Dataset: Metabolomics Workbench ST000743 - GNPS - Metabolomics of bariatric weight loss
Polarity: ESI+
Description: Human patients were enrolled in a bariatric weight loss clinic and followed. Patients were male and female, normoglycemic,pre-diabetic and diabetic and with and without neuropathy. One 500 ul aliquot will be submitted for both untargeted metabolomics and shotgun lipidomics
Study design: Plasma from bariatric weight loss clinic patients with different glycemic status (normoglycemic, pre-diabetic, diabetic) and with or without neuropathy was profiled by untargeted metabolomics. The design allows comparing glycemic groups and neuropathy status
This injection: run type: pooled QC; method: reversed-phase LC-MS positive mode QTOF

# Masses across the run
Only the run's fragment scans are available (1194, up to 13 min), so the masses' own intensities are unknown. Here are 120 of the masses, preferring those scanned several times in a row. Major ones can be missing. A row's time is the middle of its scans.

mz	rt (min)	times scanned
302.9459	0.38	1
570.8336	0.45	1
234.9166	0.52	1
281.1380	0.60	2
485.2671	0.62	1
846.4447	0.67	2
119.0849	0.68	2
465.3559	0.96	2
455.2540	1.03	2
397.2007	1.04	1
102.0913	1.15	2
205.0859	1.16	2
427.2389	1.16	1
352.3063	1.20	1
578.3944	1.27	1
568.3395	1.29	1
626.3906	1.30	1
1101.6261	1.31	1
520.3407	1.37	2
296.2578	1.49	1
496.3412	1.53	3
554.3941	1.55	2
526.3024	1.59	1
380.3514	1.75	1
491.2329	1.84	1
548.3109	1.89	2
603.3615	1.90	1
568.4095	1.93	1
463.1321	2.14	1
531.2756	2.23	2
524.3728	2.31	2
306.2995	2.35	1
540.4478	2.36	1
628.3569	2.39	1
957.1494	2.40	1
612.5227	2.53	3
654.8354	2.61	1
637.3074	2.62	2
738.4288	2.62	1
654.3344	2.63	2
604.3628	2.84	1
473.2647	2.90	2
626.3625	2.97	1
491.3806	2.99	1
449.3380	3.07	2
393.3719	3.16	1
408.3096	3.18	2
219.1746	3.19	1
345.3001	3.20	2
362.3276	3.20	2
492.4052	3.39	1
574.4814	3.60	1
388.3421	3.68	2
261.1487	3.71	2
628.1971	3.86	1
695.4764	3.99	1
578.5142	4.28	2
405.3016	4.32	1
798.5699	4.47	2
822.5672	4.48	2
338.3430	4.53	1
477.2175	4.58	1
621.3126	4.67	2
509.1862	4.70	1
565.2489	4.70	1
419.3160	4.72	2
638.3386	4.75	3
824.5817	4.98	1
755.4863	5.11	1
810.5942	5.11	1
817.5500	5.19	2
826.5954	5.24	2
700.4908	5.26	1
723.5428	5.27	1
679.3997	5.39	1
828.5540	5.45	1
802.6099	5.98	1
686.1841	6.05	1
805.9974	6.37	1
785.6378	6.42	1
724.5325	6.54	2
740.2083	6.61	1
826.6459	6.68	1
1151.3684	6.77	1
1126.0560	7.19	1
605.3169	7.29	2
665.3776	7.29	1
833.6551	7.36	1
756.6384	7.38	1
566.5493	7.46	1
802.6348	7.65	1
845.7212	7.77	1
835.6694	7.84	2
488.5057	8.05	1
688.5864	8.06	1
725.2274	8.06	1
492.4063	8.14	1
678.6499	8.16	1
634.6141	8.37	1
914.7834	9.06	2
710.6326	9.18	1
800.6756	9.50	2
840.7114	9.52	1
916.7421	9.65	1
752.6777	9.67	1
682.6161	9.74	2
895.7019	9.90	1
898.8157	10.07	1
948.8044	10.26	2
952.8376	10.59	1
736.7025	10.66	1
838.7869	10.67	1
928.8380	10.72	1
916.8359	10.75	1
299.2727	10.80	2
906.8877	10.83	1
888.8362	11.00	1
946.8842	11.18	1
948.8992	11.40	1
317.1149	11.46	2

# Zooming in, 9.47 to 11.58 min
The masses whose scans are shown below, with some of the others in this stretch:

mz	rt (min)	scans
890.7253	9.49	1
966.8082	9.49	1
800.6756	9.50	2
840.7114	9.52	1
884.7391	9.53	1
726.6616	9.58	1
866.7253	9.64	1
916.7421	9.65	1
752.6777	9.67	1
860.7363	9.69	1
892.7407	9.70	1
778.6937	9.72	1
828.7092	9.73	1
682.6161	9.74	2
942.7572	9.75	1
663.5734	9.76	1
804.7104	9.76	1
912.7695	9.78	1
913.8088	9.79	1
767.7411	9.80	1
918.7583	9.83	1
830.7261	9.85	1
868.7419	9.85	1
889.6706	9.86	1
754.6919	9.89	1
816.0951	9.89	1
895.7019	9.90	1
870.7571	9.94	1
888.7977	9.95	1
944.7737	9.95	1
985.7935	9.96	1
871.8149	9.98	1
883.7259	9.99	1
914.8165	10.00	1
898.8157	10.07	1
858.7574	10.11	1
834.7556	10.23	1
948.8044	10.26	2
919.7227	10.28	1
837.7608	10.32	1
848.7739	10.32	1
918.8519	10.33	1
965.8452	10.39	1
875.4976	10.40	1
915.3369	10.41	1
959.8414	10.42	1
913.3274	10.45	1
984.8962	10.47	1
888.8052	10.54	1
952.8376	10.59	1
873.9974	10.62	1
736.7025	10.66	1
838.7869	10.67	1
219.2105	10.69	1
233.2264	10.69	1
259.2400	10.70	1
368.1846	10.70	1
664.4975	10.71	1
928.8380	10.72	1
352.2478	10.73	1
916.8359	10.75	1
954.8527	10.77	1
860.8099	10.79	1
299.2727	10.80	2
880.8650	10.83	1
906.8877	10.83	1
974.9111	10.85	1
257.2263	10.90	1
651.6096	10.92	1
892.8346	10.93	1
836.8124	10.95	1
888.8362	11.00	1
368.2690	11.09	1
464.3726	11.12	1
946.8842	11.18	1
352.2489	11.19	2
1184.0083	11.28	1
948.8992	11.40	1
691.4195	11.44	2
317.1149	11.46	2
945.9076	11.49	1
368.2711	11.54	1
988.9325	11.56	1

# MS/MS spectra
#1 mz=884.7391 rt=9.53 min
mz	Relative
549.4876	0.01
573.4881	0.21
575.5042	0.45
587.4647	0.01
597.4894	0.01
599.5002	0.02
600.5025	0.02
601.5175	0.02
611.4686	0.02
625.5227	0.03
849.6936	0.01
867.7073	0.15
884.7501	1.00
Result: Precursor loses NH3 to 867.7073. Best ion formula, uncertain: C55H98NO7+.

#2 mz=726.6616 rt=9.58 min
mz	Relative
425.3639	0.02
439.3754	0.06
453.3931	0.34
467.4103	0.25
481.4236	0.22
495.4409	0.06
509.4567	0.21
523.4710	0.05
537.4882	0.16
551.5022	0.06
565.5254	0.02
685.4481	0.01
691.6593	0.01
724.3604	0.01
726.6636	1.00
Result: triacylglycerol; TG 41:0; C44H84O6; [M+NH4]+.

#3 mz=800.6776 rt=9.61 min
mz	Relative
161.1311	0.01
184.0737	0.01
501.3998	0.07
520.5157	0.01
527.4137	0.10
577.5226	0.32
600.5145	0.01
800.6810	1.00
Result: Best ion formula, uncertain: C50H90NO6+.

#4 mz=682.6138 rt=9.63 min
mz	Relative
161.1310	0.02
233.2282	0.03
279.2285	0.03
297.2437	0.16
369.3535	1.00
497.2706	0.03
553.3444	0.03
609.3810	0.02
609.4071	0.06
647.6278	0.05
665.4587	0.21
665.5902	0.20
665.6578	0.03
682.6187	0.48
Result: Probably CE 18:2;O, C45H76O3, as [M+NH4]+. A better scan would help confirm this.

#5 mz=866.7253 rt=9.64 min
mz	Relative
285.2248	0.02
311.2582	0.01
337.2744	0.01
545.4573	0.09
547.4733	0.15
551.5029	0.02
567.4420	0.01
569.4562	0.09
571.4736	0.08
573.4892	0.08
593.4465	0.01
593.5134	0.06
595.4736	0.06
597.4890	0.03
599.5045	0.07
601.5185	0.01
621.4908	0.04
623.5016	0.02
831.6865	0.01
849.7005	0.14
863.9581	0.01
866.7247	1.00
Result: [M+NH4]+ of TG 52:7, C55H92O6 (rule-based lipid annotation).

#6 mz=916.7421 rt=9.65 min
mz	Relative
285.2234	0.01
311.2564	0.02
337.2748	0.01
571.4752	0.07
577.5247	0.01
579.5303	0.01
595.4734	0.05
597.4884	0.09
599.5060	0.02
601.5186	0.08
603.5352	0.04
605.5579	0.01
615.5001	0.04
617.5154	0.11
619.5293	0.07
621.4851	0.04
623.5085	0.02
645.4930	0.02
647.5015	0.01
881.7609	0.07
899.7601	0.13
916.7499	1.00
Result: Level 4: C59H98NO6+.

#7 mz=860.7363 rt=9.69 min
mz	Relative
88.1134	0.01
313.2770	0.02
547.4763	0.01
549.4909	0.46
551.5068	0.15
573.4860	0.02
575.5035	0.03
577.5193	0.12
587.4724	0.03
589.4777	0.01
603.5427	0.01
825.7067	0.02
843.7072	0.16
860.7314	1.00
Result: Ion formula C53H98NO7+; adduct and structure open.

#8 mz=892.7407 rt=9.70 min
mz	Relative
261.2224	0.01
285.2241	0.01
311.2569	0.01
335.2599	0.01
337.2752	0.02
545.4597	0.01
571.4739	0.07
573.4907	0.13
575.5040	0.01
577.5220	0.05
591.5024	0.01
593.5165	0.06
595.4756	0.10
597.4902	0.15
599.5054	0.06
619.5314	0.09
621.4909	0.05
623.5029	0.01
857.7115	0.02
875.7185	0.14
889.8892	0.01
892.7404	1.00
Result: Ion formula C57H98NO6+; adduct and structure open.

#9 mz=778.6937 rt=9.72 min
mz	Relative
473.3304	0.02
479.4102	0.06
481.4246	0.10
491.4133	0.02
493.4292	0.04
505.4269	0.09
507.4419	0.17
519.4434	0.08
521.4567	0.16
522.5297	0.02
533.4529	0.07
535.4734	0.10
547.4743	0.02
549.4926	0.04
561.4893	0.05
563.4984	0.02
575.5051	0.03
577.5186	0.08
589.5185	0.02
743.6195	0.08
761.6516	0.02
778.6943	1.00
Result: triacylglycerol; TG 45:2; C48H88O6; [M+NH4]+.

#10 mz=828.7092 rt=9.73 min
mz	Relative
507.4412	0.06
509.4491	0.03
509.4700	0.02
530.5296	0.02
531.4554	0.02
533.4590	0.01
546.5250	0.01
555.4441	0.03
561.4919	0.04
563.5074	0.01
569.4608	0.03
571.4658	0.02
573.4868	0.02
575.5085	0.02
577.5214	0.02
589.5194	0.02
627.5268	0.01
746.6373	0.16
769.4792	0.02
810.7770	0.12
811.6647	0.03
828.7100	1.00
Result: Formula only (level 4): ion C52H94NO6+; adduct uncertain.

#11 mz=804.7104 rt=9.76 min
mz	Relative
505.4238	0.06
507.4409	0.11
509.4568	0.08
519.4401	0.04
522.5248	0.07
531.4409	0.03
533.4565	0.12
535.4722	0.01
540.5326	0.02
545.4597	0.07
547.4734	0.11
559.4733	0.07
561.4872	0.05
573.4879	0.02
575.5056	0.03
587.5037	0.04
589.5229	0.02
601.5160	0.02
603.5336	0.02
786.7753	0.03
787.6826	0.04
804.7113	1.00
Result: Ion formula C50H94NO6+; adduct and structure open. Class: Glycerolipids.

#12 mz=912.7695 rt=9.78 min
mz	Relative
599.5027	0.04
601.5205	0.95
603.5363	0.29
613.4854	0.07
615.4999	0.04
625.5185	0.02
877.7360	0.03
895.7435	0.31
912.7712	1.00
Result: Precursor loses NH3 to 895.7435. Best ion formula, uncertain: C57H102NO7+.

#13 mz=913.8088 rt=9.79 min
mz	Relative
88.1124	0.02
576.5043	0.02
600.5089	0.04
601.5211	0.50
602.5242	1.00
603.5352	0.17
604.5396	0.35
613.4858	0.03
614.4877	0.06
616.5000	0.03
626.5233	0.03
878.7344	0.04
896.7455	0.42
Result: Best ion formula, uncertain: C58H106NO6+.

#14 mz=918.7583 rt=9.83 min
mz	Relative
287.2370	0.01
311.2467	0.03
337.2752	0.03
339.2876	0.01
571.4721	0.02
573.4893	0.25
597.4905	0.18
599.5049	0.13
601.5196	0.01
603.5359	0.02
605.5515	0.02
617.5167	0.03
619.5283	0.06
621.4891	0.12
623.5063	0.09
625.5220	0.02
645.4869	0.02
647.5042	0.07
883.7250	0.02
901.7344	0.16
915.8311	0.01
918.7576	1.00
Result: Ion formula C59H100NO6+; adduct and structure open.

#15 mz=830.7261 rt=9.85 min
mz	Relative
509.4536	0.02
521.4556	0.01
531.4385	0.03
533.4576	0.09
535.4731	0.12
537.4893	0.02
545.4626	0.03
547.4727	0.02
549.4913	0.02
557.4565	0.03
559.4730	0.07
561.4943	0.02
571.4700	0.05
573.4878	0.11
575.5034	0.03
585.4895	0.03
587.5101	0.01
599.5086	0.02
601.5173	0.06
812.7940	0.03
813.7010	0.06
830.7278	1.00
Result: Ion formula C52H96NO6+; adduct and structure open.

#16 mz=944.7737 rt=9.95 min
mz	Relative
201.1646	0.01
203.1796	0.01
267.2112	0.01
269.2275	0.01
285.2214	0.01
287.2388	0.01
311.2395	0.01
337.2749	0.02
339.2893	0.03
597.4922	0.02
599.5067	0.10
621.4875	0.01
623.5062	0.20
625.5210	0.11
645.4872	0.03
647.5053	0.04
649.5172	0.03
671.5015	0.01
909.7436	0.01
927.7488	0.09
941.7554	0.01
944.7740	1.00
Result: Ion formula C61H102NO6+; adduct and structure open. Class: Glycerolipids.

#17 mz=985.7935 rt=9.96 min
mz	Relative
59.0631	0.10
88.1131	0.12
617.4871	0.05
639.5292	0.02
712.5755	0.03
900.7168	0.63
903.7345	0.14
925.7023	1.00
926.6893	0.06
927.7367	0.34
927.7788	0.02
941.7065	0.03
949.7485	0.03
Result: Best ion formula, uncertain: C63H105N2O6+. This ion alone may not settle the call.

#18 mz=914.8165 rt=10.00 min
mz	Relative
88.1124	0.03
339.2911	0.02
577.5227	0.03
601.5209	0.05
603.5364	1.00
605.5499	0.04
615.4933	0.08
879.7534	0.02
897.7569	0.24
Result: C58H108NO6+; most likely C58H104O6 as [M+NH4]+. No structure assigned. Class: Glycerolipids.

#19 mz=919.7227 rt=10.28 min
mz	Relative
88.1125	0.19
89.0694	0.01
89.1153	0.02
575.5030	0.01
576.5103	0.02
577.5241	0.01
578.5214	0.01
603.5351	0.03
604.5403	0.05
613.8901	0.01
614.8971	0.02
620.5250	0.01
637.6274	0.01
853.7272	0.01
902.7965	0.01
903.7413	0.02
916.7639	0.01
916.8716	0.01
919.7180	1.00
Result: Best ion formula, uncertain: C57H100KO6+. This ion alone may not settle the call.

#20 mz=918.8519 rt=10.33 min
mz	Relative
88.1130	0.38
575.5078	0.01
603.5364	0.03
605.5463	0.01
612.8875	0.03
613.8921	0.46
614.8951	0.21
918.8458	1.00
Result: Best ion formula, uncertain: C58H112NO6+. A better scan would help confirm this.

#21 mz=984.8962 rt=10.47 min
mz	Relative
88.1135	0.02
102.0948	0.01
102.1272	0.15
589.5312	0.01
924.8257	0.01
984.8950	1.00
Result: Best ion formula, uncertain: C63H118NO6+.

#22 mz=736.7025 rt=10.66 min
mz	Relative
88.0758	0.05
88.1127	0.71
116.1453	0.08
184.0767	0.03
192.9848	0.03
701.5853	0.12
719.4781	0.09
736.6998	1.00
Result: Low-mass fragments fit 88.1127 C5H14N+, 88.0758 C4H10NO+. Ranked ion formulas (unconfirmed): C50H90NO2+ 0.36. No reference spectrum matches.

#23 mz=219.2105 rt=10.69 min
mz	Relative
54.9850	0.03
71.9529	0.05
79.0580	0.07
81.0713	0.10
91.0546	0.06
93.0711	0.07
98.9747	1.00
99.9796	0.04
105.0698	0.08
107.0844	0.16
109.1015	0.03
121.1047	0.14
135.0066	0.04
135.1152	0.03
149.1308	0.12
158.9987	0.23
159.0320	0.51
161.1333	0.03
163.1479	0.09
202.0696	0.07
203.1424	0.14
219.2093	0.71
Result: Best ion formula, uncertain: C16H27+. The call may need more than this one scan. Much of the strong signal is not assigned to this ion.

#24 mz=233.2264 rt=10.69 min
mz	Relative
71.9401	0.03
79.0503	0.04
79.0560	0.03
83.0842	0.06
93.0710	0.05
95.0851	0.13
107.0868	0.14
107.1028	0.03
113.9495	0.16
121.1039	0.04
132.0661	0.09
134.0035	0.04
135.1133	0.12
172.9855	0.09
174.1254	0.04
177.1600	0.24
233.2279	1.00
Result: Best ion formula, uncertain: C17H29+.

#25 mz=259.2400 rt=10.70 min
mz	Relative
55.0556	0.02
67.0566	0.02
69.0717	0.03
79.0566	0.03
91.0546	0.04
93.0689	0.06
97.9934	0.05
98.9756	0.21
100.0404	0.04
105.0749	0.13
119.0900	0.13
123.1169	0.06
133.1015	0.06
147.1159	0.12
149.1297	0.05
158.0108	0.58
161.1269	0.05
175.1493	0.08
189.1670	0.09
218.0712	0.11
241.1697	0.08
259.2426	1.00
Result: Low-mass fragments fit 123.1169 C9H15+. No formula scored well. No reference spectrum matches.

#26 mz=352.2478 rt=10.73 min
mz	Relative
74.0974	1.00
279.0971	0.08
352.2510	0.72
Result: Best ion formula, uncertain: C20H34NO4+. A better scan would help confirm this.

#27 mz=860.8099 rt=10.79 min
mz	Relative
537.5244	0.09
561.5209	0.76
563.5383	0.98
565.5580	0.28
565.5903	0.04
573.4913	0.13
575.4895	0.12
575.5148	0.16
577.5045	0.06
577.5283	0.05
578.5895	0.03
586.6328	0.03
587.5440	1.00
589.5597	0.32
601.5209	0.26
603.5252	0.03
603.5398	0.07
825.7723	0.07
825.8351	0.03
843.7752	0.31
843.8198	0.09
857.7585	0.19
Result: Ion formula C55H106NO5+; adduct and structure open. A better scan would help confirm this.

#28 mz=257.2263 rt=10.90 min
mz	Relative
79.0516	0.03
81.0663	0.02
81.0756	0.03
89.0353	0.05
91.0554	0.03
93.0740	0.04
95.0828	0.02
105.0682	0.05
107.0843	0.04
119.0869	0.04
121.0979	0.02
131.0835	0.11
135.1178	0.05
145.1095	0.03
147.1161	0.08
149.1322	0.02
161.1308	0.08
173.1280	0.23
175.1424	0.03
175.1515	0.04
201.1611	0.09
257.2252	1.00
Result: Ion formula C19H29+; adduct and structure open. A better scan would help confirm this.

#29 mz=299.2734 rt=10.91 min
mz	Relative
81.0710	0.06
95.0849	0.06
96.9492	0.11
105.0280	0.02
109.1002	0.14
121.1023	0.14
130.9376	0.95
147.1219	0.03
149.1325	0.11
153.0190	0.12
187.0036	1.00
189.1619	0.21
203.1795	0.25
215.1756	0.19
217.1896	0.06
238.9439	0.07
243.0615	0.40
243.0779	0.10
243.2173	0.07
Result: Low-mass fragments fit 149.1325 C11H17+, 95.0849 C7H11+. No formula scored well. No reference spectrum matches.

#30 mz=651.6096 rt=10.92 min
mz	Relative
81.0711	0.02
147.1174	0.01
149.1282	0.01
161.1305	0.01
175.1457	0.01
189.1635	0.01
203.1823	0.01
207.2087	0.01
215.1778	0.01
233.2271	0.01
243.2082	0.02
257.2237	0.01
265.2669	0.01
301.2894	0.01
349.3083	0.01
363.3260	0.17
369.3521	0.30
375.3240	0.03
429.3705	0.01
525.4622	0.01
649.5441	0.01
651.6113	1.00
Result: A weak lead: CE 18:1, C45H78O2, [M+H]+.

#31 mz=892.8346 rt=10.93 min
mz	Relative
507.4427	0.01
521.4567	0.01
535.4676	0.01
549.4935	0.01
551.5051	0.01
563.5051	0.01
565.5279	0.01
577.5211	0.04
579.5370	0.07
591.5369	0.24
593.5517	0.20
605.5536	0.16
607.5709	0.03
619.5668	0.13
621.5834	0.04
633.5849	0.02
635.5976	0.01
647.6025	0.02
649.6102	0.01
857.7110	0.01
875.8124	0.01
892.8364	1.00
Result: Lipid: TG 53:1 (C56H106O6, [M+NH4]+).

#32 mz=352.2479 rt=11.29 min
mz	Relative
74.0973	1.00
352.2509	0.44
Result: Ion formula C20H34NO4+; adduct and structure open. A better scan would help confirm this.

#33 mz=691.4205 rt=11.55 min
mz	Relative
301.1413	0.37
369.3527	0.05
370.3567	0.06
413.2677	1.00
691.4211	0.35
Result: Best ion formula, uncertain: C40H60NaO8+.

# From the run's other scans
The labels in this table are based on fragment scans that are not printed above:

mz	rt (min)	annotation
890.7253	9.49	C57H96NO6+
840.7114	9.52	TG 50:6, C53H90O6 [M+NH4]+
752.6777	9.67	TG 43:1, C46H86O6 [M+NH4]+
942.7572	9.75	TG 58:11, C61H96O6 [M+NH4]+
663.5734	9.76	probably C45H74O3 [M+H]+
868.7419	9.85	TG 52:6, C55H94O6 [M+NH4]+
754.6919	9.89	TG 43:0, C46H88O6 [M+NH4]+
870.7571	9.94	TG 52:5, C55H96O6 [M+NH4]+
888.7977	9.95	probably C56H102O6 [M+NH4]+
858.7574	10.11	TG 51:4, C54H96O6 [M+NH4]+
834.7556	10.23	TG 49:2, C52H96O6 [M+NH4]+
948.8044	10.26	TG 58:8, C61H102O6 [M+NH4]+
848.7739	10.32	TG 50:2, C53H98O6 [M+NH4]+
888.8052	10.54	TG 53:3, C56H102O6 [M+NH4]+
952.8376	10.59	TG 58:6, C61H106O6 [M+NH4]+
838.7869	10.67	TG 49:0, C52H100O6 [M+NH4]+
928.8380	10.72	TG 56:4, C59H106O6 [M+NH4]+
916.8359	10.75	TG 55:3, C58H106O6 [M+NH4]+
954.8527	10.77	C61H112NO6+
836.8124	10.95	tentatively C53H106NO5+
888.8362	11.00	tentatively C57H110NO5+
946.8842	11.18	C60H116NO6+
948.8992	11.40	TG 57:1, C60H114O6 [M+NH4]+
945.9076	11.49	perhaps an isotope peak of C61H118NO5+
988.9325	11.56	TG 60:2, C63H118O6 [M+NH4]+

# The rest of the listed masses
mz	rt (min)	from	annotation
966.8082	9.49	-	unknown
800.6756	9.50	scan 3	tentatively C50H90NO6+
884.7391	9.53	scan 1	tentatively C55H98NO7+
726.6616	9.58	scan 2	TG 41:0, C44H84O6 [M+NH4]+
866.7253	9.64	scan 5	TG 52:7, C55H92O6 [M+NH4]+
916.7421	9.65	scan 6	C59H98NO6+
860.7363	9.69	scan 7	C53H98NO7+
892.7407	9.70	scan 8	C57H98NO6+
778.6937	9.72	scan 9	TG 45:2, C48H88O6 [M+NH4]+
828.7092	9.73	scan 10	C52H94NO6+
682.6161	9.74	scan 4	likely CE 18:2;O, C45H76O3 [M+NH4]+
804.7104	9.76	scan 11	C50H94NO6+
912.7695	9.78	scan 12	tentatively C57H102NO7+
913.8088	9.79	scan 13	perhaps an isotope peak of C58H106NO6+
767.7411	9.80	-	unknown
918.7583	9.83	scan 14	C59H100NO6+
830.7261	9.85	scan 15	C52H96NO6+
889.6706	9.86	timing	probably [M+K]+ of the molecule that gives 868.7419 (TG 52:6)
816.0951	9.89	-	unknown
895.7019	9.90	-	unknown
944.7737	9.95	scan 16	C61H102NO6+
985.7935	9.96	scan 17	tentatively C63H105N2O6+
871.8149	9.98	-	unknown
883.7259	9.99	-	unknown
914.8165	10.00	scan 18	probably C58H104O6 [M+NH4]+
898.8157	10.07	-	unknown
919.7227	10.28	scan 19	tentatively C57H100KO6+
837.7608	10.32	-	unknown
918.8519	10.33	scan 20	tentatively C58H112NO6+
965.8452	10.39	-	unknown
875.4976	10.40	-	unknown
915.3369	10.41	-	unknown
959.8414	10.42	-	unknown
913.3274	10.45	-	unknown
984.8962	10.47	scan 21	tentatively C63H118NO6+
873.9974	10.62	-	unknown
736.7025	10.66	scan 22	unknown
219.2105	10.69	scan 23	tentatively C16H27+ (the spectrum may be mixed)
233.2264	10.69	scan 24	tentatively C17H29+
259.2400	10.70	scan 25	unknown
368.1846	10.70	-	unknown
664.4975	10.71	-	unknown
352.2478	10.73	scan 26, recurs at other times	tentatively C20H34NO4+ (perhaps background, or a peak's tail)
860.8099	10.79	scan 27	probably C55H106NO5+
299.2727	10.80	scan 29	unknown
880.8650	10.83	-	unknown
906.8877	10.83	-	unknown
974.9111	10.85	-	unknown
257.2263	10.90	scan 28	probably C19H29+
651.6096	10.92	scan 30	tentatively CE 18:1, C45H78O2 [M+H]+
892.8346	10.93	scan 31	TG 53:1, C56H106O6 [M+NH4]+
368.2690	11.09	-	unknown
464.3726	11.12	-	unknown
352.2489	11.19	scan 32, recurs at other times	probably C20H34NO4+ (perhaps background, or a peak's tail)
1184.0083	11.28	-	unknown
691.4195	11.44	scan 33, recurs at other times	tentatively C40H60NaO8+ (perhaps background, or a peak's tail)
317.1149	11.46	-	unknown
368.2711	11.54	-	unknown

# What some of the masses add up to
- At 9.85 min, 2 masses probably come from one molecule, TG 52:6 (C55H94O6): 868.7419 [M+NH4]+ and 889.6706 [M+K]+.